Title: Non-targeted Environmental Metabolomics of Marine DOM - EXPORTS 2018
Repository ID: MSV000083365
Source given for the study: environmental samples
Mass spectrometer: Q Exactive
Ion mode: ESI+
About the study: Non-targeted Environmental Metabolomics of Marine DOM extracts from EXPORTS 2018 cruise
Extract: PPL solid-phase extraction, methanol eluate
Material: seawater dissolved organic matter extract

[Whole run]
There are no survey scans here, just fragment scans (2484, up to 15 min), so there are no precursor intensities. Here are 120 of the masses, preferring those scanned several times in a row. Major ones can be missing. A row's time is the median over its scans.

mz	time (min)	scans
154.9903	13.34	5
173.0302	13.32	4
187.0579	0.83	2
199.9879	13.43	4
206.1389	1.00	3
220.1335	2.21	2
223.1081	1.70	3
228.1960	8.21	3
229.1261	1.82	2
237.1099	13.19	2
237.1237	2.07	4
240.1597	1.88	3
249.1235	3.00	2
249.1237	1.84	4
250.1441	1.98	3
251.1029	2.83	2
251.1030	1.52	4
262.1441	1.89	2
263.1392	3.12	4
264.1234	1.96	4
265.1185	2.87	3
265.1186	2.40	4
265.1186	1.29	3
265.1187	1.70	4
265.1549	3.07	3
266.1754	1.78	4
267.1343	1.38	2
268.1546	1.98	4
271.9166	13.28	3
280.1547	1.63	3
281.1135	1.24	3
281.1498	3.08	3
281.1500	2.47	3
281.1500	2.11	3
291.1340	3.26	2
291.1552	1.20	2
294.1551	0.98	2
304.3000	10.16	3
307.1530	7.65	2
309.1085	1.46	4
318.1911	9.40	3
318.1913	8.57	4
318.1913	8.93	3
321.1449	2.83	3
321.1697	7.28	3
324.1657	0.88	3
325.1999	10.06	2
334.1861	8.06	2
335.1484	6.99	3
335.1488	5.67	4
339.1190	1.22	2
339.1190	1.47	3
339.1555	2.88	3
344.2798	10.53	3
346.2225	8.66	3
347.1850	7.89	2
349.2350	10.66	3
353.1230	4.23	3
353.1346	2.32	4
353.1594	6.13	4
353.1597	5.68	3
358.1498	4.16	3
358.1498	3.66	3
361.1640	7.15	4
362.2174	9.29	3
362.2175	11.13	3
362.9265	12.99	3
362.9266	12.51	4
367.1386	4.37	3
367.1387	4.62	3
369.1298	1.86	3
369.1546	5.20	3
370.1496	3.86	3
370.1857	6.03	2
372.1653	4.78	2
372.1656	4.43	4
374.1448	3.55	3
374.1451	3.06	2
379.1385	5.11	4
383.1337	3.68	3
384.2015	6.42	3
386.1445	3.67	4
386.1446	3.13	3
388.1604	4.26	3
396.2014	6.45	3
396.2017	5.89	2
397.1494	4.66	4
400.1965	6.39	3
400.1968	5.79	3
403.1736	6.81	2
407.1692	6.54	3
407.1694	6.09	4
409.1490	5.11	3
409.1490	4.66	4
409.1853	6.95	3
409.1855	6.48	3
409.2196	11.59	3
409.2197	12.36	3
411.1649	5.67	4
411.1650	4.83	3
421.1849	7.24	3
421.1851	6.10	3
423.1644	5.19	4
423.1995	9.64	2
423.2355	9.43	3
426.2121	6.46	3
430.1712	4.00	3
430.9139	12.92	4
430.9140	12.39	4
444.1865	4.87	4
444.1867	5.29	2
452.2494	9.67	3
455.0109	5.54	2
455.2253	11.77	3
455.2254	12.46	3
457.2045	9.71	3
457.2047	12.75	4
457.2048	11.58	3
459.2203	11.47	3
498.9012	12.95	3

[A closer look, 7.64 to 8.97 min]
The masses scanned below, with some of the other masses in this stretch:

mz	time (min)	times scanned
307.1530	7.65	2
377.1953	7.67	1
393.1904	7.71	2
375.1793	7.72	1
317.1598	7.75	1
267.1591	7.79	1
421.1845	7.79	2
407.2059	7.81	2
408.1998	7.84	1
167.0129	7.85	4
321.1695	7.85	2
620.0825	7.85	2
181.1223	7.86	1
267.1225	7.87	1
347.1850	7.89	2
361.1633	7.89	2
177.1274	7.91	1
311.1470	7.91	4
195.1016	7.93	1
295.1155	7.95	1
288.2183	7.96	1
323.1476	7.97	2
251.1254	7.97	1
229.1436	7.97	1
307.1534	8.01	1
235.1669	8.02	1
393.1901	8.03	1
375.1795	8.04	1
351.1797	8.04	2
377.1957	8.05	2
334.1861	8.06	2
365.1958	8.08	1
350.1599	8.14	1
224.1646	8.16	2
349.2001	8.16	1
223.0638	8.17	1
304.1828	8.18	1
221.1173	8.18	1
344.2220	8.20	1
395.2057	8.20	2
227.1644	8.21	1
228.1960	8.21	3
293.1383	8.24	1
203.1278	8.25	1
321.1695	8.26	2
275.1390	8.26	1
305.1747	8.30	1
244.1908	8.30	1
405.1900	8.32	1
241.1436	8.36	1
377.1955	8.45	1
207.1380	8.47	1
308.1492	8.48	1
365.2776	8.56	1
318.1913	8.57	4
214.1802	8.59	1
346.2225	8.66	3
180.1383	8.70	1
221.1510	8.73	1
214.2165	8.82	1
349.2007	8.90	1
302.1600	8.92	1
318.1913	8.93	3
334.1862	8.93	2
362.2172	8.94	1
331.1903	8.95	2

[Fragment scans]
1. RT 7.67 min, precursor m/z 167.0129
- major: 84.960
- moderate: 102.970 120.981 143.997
Reads as inorganic or metal-containing ion.

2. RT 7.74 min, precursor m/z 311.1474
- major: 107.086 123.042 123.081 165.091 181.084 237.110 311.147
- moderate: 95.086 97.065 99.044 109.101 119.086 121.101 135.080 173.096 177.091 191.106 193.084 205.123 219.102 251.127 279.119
Tentative composition C14H24NaO6+.
Peak formulas, by exact mass: 95.086 C7H11+; 97.065 C6H9O+; 99.044 C5H7O2+; 107.086 C8H11+; 109.101 C8H13+; 119.086 C9H11+; 121.101 C9H13+ (C5H11NaO6 lost); 123.042 C5H8NaO2+ (C9H16O4 lost); 135.080 C9H11O+; 165.091 C10H13O2+; 173.096 C12H13O+; 177.091 C11H13O2+; 181.084 C8H14NaO3+ (C6H10O3 lost); 191.106 C12H15O2+; 193.084 C9H14NaO3+ (C5H10O3 lost); 205.123 C13H17O2+; 219.102 C13H15O3+; 237.110 C11H18NaO4+ (C3H6O2 lost); 251.127 C14H19O4+; 311.147 precursor

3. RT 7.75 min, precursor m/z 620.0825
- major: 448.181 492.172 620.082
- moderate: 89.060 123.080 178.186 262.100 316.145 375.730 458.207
Fragments with one fitting formula: 89.060 C4H9O2+. No confident formula. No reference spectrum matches.

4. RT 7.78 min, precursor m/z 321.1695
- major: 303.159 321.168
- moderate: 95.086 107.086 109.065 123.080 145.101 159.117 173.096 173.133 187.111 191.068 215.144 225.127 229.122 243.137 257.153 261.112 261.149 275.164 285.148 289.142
Likely formula C18H24O5 ([M+H]+, ion C18H25O5+).
Peak formulas, by exact mass: 95.086 C7H11+; 107.086 C8H11+; 109.065 C7H9O+; 145.101 C11H13+ (C7H12O5 lost); 159.117 C12H15+ (C6H10O5 lost); 173.096 C12H13O+ (C6H12O4 lost); 173.133 C13H17+ (C5H8O5 lost); 187.111 C13H15O+ (C5H10O4 lost); 215.144 C15H19O+ (C3H6O4 lost); 225.127 C16H17O+; 229.122 C15H17O2+ (C3H8O3 lost); 243.137 C16H19O2+ (C2H6O3 lost); 257.153 C17H21O2+ (CH2O2 + H2O lost); 261.112 C15H17O4+ (C3H8O lost); 261.149 C16H21O3+ (C2H4O2 lost); 275.164 C17H23O3+ (CH2O2 lost); 285.148 C18H21O3+ (2 H2O lost); 303.159 C18H23O4+ (H2O lost); 321.168 precursor

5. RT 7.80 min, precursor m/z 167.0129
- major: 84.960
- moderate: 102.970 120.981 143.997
Reads as inorganic or metal-containing ion.

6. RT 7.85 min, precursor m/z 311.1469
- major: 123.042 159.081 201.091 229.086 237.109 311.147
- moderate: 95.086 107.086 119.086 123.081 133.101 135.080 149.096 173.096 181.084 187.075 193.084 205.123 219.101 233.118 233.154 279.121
Tentative composition C14H24NaO6+. This scan alone may not settle the call.
Peak formulas, by exact mass: 95.086 C7H11+; 107.086 C8H11+; 119.086 C9H11+; 123.042 C5H8NaO2+ (C9H16O4 lost); 133.101 C10H13+; 135.080 C9H11O+; 149.096 C10H13O+; 159.081 C11H11O+; 173.096 C12H13O+; 181.084 C8H14NaO3+ (C6H10O3 lost); 187.075 C12H11O2+; 193.084 C9H14NaO3+ (C5H10O3 lost); 201.091 C13H13O2+; 205.123 C13H17O2+; 219.101 C13H15O3+; 233.118 C14H17O3+; 237.109 C11H18NaO4+ (C3H6O2 lost); 311.147 precursor

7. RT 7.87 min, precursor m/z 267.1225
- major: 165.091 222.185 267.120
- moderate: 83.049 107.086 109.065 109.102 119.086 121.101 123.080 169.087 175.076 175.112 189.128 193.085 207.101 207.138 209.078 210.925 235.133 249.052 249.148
Composition C14H19O5+; not identified further.
Peak formulas, by exact mass: 83.049 C5H7O+ (C9H12O4 lost); 107.086 C8H11+ (C6H8O5 lost); 109.065 C7H9O+ (C7H10O4 lost); 109.102 C8H13+ (C6H6O5 lost); 119.086 C9H11+ (C5H8O5 lost); 121.101 C9H13+ (C5H6O5 lost); 165.091 C10H13O2+ (C4H6O3 lost); 169.087 C9H13O3+ (C5H6O2 lost); 175.076 C11H11O2+ (C3H8O3 lost); 175.112 C12H15O+ (C2H4O4 lost); 189.128 C13H17O+ (CH2O4 lost); 193.085 C11H13O3+ (C3H6O2 lost); 207.101 C12H15O3+ (C2H4O2 lost); 267.120 precursor

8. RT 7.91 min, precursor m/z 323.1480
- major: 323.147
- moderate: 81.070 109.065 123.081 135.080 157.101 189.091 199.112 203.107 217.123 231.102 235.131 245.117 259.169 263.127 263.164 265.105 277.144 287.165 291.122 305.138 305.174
Tentative composition C16H20N4NaO2+.
Peak formulas, by exact mass: 81.070 C6H9+; 109.065 C7H9O+; 135.080 C9H11O+ (C7H9N4NaO lost); 157.101 C12H13+ (C4H7N4NaO2 lost); 189.091 C12H13O2+ (C4H7N4Na lost); 199.112 C14H15O+ (C2H5N4NaO lost); 203.107 C13H15O2+ (C3H5N4Na lost); 217.123 C14H17O2+ (C2H3N4Na lost); 231.102 C15H14NNa+•; 235.131 C12H17N3O2+•; 263.127 C14H16N4Na+ (C2H4O2 lost); 265.105 C13H14N4NaO+ (C3H6O lost); 291.122 C15H16N4NaO+ (CH4O lost); 305.138 C16H18N4NaO+ (H2O lost); 323.147 precursor

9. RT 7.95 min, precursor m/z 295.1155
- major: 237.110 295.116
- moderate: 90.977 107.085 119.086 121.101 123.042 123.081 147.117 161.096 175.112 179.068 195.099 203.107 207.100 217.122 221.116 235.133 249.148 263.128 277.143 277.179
Tentative composition C13H20NaO6+.
Peak formulas, by exact mass: 107.085 C8H11+ (C5H9NaO6 lost); 119.086 C9H11+ (C4H9NaO6 lost); 121.101 C9H13+ (C4H7NaO6 lost); 123.042 C5H8NaO2+ (C8H12O4 lost); 147.117 C11H15+ (C2H5NaO6 lost); 161.096 C11H13O+; 175.112 C12H15O+; 179.068 C8H12NaO3+ (C5H8O3 lost); 195.099 C9H16NaO3+ (C4H4O3 lost); 203.107 C13H15O2+; 237.110 C11H18NaO4+ (C2H2O2 lost); 295.116 precursor

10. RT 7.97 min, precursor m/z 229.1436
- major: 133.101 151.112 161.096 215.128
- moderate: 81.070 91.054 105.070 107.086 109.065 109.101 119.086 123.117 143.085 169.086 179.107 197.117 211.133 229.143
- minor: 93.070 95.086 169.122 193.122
Likely formula C12H20O4 ([M+H]+, ion C12H21O4+).
Peak formulas, by exact mass: 81.070 C6H9+ (C6H12O4 lost); 91.054 C7H7+; 93.070 C7H9+ (C5H12O4 lost); 95.086 C7H11+ (C5H10O4 lost); 105.070 C8H9+; 107.086 C8H11+ (C4H10O4 lost); 109.065 C7H9O+ (C5H12O3 lost); 109.101 C8H13+ (C4H8O4 lost); 119.086 C9H11+; 123.117 C9H15+ (C3H6O4 lost); 133.101 C10H13+; 143.085 C11H11+; 151.112 C10H15O+ (C2H6O3 lost); 161.096 C11H13O+; 169.086 C9H13O3+ (C3H8O lost); 169.122 C10H17O2+ (C2H4O2 lost); 179.107 C11H15O2+; 193.122 C12H17O2+ (2 H2O lost); 197.117 C11H17O3+ (CH4O lost); 211.133 C12H19O3+ (H2O lost); 215.128 C11H19O4+ (CH2 lost); 229.143 precursor

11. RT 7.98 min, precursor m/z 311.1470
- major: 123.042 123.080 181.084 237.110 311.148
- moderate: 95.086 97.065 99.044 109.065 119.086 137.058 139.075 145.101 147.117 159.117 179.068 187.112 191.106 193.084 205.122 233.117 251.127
Tentative composition C14H24NaO6+.
Peak formulas, by exact mass: 95.086 C7H11+; 97.065 C6H9O+; 99.044 C5H7O2+; 109.065 C7H9O+; 119.086 C9H11+; 123.042 C5H8NaO2+ (C9H16O4 lost); 137.058 C6H10NaO2+ (C8H14O4 lost); 139.075 C8H11O2+ (C6H13NaO4 lost); 145.101 C11H13+; 147.117 C11H15+; 159.117 C12H15+; 179.068 C8H12NaO3+ (C6H12O3 lost); 181.084 C8H14NaO3+ (C6H10O3 lost); 187.112 C13H15O+; 191.106 C12H15O2+; 193.084 C9H14NaO3+ (C5H10O3 lost); 205.122 C13H17O2+; 233.117 C14H17O3+; 237.110 C11H18NaO4+ (C3H6O2 lost); 251.127 C14H19O4+; 311.148 precursor

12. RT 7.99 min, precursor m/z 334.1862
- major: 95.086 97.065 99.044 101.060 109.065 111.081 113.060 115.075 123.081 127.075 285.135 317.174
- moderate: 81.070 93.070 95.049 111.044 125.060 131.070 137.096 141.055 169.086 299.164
Likely formula C15H24O7 ([M+NH4]+, ion C15H28NO7+).
Peak formulas, by exact mass: 81.070 C6H9+; 93.070 C7H9+; 95.049 C6H7O+; 95.086 C7H11+; 97.065 C6H9O+; 99.044 C5H7O2+; 101.060 C5H9O2+; 109.065 C7H9O+; 111.044 C6H7O2+; 111.081 C7H11O+; 113.060 C6H9O2+; 115.075 C6H11O2+; 125.060 C7H9O2+; 127.075 C7H11O2+; 131.070 C6H11O3+; 137.096 C9H13O+ (C6H15NO6 lost); 141.055 C7H9O3+ (C8H19NO4 lost); 169.086 C9H13O3+ (C6H15NO4 lost)

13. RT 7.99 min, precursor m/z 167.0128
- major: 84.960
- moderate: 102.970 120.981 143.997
Reads as inorganic or metal-containing ion.

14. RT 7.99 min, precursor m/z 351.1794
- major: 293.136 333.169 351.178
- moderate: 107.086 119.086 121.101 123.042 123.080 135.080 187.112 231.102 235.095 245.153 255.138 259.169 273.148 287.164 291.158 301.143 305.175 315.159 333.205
Precursor loses H2O to 333.169, 2 H2O to 315.159, C2H4O2 to 291.158, CH2O2 + H2O to 287.164. Fragments with one fitting formula: 135.080 C9H11O+, 121.101 C9H13+, 119.086 C9H11+, 107.086 C8H11+. No confident formula. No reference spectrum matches.

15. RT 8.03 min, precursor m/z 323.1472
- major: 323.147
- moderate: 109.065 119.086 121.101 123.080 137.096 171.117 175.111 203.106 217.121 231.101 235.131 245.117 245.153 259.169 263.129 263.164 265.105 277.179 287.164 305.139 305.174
Tentative composition C15H24NaO6+. This scan alone may not settle the call.
Peak formulas, by exact mass: 109.065 C7H9O+; 119.086 C9H11+; 121.101 C9H13+; 137.096 C9H13O+ (C6H11NaO5 lost); 171.117 C13H15+; 175.111 C12H15O+; 203.106 C13H15O2+; 231.101 C14H15O3+; 235.131 C12H20NaO3+ (C3H4O3 lost); 245.117 C15H17O3+; 265.105 C12H18NaO5+ (C3H6O lost); 323.147 precursor

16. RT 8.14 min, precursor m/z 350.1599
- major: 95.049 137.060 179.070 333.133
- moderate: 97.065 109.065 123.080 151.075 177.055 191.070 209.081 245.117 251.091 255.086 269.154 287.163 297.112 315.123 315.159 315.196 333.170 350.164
Likely formula C18H20O6 ([M+NH4]+, ion C18H24NO6+).
Peak formulas, by exact mass: 95.049 C6H7O+; 97.065 C6H9O+; 109.065 C7H9O+; 137.060 C8H9O2+; 151.075 C9H11O2+ (C9H13NO4 lost); 177.055 C10H9O3+ (C8H15NO3 lost); 179.070 C10H11O3+ (C8H13NO3 lost); 191.070 C11H11O3+ (C7H13NO3 lost); 209.081 C11H13O4+ (C7H11NO2 lost); 245.117 C15H17O3+ (C3H7NO3 lost); 251.091 C13H15O5+ (C5H9NO lost); 255.086 C12H15O6+ (C6H9N lost); 297.112 C18H17O4+ (2 H2O + NH3 lost); 315.123 C18H19O5+ (H2O + NH3 lost); 333.133 C18H21O6+ (NH3 lost)

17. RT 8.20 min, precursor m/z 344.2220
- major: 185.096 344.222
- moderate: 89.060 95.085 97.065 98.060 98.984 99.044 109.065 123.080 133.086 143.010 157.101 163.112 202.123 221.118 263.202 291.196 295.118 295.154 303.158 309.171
Composition C21H30NO3+; not identified further.
Peak formulas, by exact mass: 95.085 C7H11+; 97.065 C6H9O+; 98.060 C5H8NO+; 99.044 C5H7O2+; 109.065 C7H9O+; 157.101 C12H13+ (C9H17NO3 lost); 163.112 C11H15O+ (C10H15NO2 lost); 185.096 C13H13O+ (C8H17NO2 lost); 202.123 C13H16NO+ (C8H14O2 lost); 221.118 C13H17O3+ (C8H13N lost); 263.202 C17H27O2+ (C4H3NO lost); 291.196 C18H27O3+ (C3H3N lost); 344.222 precursor

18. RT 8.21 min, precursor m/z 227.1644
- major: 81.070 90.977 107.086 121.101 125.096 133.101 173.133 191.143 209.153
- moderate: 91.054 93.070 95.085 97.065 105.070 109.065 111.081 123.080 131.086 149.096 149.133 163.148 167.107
Composition C13H23O3+; not identified further.
Peak formulas, by exact mass: 81.070 C6H9+ (C7H14O3 lost); 91.054 C7H7+; 93.070 C7H9+ (C6H14O3 lost); 95.085 C7H11+ (C6H12O3 lost); 97.065 C6H9O+ (C7H14O2 lost); 105.070 C8H9+; 107.086 C8H11+ (C5H12O3 lost); 109.065 C7H9O+ (C6H14O2 lost); 111.081 C7H11O+ (C6H12O2 lost); 121.101 C9H13+ (C4H10O3 lost); 125.096 C8H13O+ (C5H10O2 lost); 131.086 C10H11+; 133.101 C10H13+; 149.096 C10H13O+; 149.133 C11H17+ (C2H6O3 lost); 163.148 C12H19+ (CH2O2 + H2O lost); 167.107 C10H15O2+ (C3H8O lost); 173.133 C13H17+ (3 H2O lost); 191.143 C13H19O+ (2 H2O lost); 209.153 C13H21O2+ (H2O lost)

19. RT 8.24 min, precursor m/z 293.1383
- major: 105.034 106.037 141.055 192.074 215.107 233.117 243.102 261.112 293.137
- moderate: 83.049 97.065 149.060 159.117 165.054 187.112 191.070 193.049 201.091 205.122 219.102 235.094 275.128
Composition C16H21O5+; not identified further.
Peak formulas, by exact mass: 83.049 C5H7O+; 97.065 C6H9O+ (C10H12O4 lost); 105.034 C7H5O+ (C9H16O4 lost); 141.055 C7H9O3+ (C9H12O2 lost); 149.060 C9H9O2+ (C7H12O3 lost); 159.117 C12H15+ (C4H6O5 lost); 165.054 C9H9O3+ (C7H12O2 lost); 187.112 C13H15O+ (C3H6O4 lost); 191.070 C11H11O3+ (C5H10O2 lost); 193.049 C10H9O4+ (C6H12O lost); 201.091 C13H13O2+ (C3H8O3 lost); 205.122 C13H17O2+ (C3H4O3 lost); 215.107 C14H15O2+ (C2H6O3 lost); 219.102 C13H15O3+ (C3H6O2 lost); 233.117 C14H17O3+ (C2H4O2 lost); 243.102 C15H15O3+; 261.112 C15H17O4+ (CH4O lost); 275.128 C16H19O4+ (H2O lost); 293.137 precursor

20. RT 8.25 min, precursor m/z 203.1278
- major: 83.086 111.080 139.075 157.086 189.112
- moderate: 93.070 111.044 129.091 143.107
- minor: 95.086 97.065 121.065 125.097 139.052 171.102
Likely formula C10H18O4 ([M+H]+, ion C10H19O4+). Likely class: Fatty Acyls.
Candidates for C10H18O4 [M+H]+, with the chance of each: 0.18 8-ethoxy-8-oxooctanoic acid, CCOC(=O)CCCCCCC(=O)O; 0.13 Dimethyl suberate, COC(=O)CCCCCCC(=O)OC; 0.09 Sebacic acid, O=C(O)CCCCCCCCC(=O)O; 0.08 COC(=O)CCCCCCCC(=O)O; 0.52 not listed
Peak formulas, by exact mass: 83.086 C6H11+ (C4H8O4 lost); 93.070 C7H9+; 95.086 C7H11+ (C3H8O4 lost); 97.065 C6H9O+ (C4H10O3 lost); 111.044 C6H7O2+; 111.080 C7H11O+ (C3H8O3 lost); 121.065 C8H9O+; 125.097 C8H13O+ (C2H6O3 lost); 129.091 C7H13O2+ (C3H6O2 lost); 139.075 C8H11O2+; 143.107 C8H15O2+ (C2H4O2 lost); 157.086 C8H13O3+ (C2H6O lost); 171.102 C9H15O3+ (CH4O lost); 189.112 C9H17O4+ (CH2 lost)

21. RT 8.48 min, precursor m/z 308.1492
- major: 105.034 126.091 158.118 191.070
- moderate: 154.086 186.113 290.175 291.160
Likely formula C16H21NO5 ([M+H]+, ion C16H22NO5+). Likely class: Carboxylic acids and derivatives.
Peak formulas, by exact mass: 105.034 C7H5O+; 126.091 C7H12NO+ (C9H10O4 lost); 154.086 C8H12NO2+ (C8H10O3 lost); 158.118 C8H16NO2+ (C8H6O3 lost); 186.113 C9H16NO3+ (C7H6O2 lost); 191.070 C11H11O3+ (C5H11NO2 lost)

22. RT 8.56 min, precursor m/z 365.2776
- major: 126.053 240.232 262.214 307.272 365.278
Lauramidopropyl betaine, CCCCCCCCCCCC(=O)NCCC[N+](C)(C)CC(=O)[O-] or a close isomer (C19H38N2O3, [M+Na]+). Likely class: Carboxylic acids and derivatives.
Peak formulas, by exact mass: 126.053 C4H9NNaO2+; 240.232 C15H30NO+ (C4H8NNaO2 lost); 262.214 C15H29NNaO+ (C4H9NO2 lost); 307.272 C17H36N2NaO+ (C2H2O2 lost); 365.278 precursor

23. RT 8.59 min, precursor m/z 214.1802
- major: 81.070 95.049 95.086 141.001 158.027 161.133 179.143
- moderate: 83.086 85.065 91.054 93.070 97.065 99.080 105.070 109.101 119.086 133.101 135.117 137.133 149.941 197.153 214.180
Composition C12H24NO2+; not identified further.
Peak formulas, by exact mass: 81.070 C6H9+ (C6H15NO2 lost); 83.086 C6H11+ (C6H13NO2 lost); 85.065 C5H9O+ (C7H15NO lost); 91.054 C7H7+; 93.070 C7H9+; 95.049 C6H7O+; 95.086 C7H11+ (C5H13NO2 lost); 97.065 C6H9O+ (C6H15NO lost); 99.080 C6H11O+ (C6H13NO lost); 105.070 C8H9+; 109.101 C8H13+ (C4H11NO2 lost); 119.086 C9H11+; 133.101 C10H13+; 135.117 C10H15+; 137.133 C10H17+ (C2H7NO2 lost); 161.133 C12H17+ (2 H2O + NH3 lost); 179.143 C12H19O+ (H2O + NH3 lost); 197.153 C12H21O2+ (NH3 lost); 214.180 precursor

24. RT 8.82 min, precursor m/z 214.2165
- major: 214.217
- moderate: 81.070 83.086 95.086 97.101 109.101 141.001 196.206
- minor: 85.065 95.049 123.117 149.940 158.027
Likely formula C13H27NO ([M+H]+, ion C13H28NO+).
Candidates for C13H27NO [M+H]+, with the chance of each: 0.23 2-aminotridec-4-en-1-ol, CCCCCCCCC=CCC(N)CO; 0.13 13-aminotridecan-2-one, CC(=O)CCCCCCCCCCCN; 0.08 11-(oxiran-2-yl)undecan-1-amine, NCCCCCCCCCCCC1CO1; 0.56 not listed
Peak formulas, by exact mass: 81.070 C6H9+; 83.086 C6H11+ (C7H17NO lost); 85.065 C5H9O+ (C8H19N lost); 95.086 C7H11+; 97.101 C7H13+ (C6H15NO lost); 109.101 C8H13+; 196.206 C13H26N+ (H2O lost); 214.217 precursor

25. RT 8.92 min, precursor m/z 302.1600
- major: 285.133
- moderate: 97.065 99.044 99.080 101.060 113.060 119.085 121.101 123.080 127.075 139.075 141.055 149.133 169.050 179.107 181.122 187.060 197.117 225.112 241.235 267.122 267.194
Likely formula C14H20O6 ([M+NH4]+, ion C14H24NO6+).
Peak formulas, by exact mass: 97.065 C6H9O+; 99.044 C5H7O2+; 99.080 C6H11O+; 101.060 C5H9O2+; 113.060 C6H9O2+ (C8H15NO4 lost); 119.085 C9H11+ (C5H13NO6 lost); 121.101 C9H13+ (C5H11NO6 lost); 127.075 C7H11O2+ (C7H13NO4 lost); 139.075 C8H11O2+ (C6H13NO4 lost); 141.055 C7H9O3+ (C7H15NO3 lost); 149.133 C11H17+ (C3H7NO6 lost); 169.050 C8H9O4+ (C6H15NO2 lost); 179.107 C11H15O2+ (C3H9NO4 lost); 181.122 C11H17O2+ (C3H7NO4 lost); 187.060 C8H11O5+ (C6H13NO lost); 197.117 C11H17O3+ (C3H7NO3 lost); 225.112 C12H17O4+ (C2H7NO2 lost); 267.122 C14H19O5+ (H2O + NH3 lost); 285.133 C14H21O6+ (NH3 lost)

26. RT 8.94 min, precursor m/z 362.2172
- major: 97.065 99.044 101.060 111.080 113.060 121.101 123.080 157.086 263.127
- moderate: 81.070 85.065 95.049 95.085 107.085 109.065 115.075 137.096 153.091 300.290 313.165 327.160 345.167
Likely formula C17H28O7 ([M+NH4]+, ion C17H32NO7+).
Peak formulas, by exact mass: 81.070 C6H9+; 85.065 C5H9O+; 95.049 C6H7O+; 95.085 C7H11+; 97.065 C6H9O+; 99.044 C5H7O2+; 101.060 C5H9O2+; 107.085 C8H11+; 109.065 C7H9O+; 111.080 C7H11O+; 113.060 C6H9O2+; 115.075 C6H11O2+; 121.101 C9H13+; 137.096 C9H13O+; 153.091 C9H13O2+; 157.086 C8H13O3+; 313.165 C16H25O6+

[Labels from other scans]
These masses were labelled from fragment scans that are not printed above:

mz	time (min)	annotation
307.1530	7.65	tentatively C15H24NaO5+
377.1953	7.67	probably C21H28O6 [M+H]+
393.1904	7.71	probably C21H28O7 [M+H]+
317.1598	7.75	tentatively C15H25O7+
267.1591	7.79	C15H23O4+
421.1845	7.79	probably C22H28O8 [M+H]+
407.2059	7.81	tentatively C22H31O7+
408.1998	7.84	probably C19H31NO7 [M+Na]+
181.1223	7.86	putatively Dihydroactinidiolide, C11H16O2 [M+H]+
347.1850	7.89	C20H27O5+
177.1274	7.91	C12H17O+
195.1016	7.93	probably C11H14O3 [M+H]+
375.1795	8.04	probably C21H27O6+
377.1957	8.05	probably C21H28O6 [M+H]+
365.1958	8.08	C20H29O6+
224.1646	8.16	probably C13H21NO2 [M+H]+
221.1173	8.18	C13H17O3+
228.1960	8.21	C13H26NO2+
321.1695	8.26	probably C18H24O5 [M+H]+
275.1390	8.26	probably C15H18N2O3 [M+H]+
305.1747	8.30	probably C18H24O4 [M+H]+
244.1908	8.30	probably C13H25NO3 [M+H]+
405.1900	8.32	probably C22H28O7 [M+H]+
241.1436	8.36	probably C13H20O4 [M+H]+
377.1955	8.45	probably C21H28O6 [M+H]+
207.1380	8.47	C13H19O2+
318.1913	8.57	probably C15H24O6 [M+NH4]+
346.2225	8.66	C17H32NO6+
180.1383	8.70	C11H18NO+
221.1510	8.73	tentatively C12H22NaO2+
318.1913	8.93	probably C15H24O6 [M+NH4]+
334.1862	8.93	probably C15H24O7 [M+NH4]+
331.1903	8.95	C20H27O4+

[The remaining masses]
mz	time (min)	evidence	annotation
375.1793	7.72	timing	probably [M+H-H2O]+ of the molecule that gives 393.1904 (C21H28O7)
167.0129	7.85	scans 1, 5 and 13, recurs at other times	probably an inorganic or metal-containing ion (perhaps background, or a peak's tail)
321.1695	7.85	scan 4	probably C18H24O5 [M+H]+
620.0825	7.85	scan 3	unknown
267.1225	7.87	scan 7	C14H19O5+
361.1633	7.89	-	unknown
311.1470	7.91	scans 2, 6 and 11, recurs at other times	tentatively C14H24NaO6+ (perhaps background, or a peak's tail)
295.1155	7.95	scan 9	tentatively C13H20NaO6+
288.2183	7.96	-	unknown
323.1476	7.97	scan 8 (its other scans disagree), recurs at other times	tentatively C16H20N4NaO2+ (perhaps background, or a peak's tail)
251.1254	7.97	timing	probably [M+Na]+ of the molecule that gives 229.1436 (C12H20O4)
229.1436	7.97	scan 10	probably C12H20O4 [M+H]+
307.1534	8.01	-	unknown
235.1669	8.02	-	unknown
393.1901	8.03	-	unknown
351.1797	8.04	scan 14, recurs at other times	unknown (perhaps background, or a peak's tail)
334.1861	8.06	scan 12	probably C15H24O7 [M+NH4]+
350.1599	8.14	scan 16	probably C18H20O6 [M+NH4]+
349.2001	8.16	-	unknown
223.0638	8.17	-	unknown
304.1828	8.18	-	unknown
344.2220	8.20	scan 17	C21H30NO3+
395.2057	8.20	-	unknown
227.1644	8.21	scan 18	C13H23O3+
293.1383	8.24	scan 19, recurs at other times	C16H21O5+ (perhaps background, or a peak's tail)
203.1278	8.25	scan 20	probably C10H18O4 [M+H]+
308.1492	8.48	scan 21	probably C16H21NO5 [M+H]+
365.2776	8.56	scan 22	Lauramidopropyl betaine or an isomer, C19H38N2O3 [M+Na]+, usually a lab contaminant
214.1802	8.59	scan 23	C12H24NO2+
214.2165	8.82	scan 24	probably C13H27NO [M+H]+
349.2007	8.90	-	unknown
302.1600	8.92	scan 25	probably C14H20O6 [M+NH4]+
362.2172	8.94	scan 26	probably C17H28O7 [M+NH4]+

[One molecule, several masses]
- At 7.71 min, 2 masses probably come from one molecule, C21H28O7: 393.1904 [M+H]+ and 375.1793 [M+H-H2O]+.
- At 7.97 min, 2 masses probably come from one molecule, C12H20O4: 229.1436 [M+H]+ and 251.1254 [M+Na]+.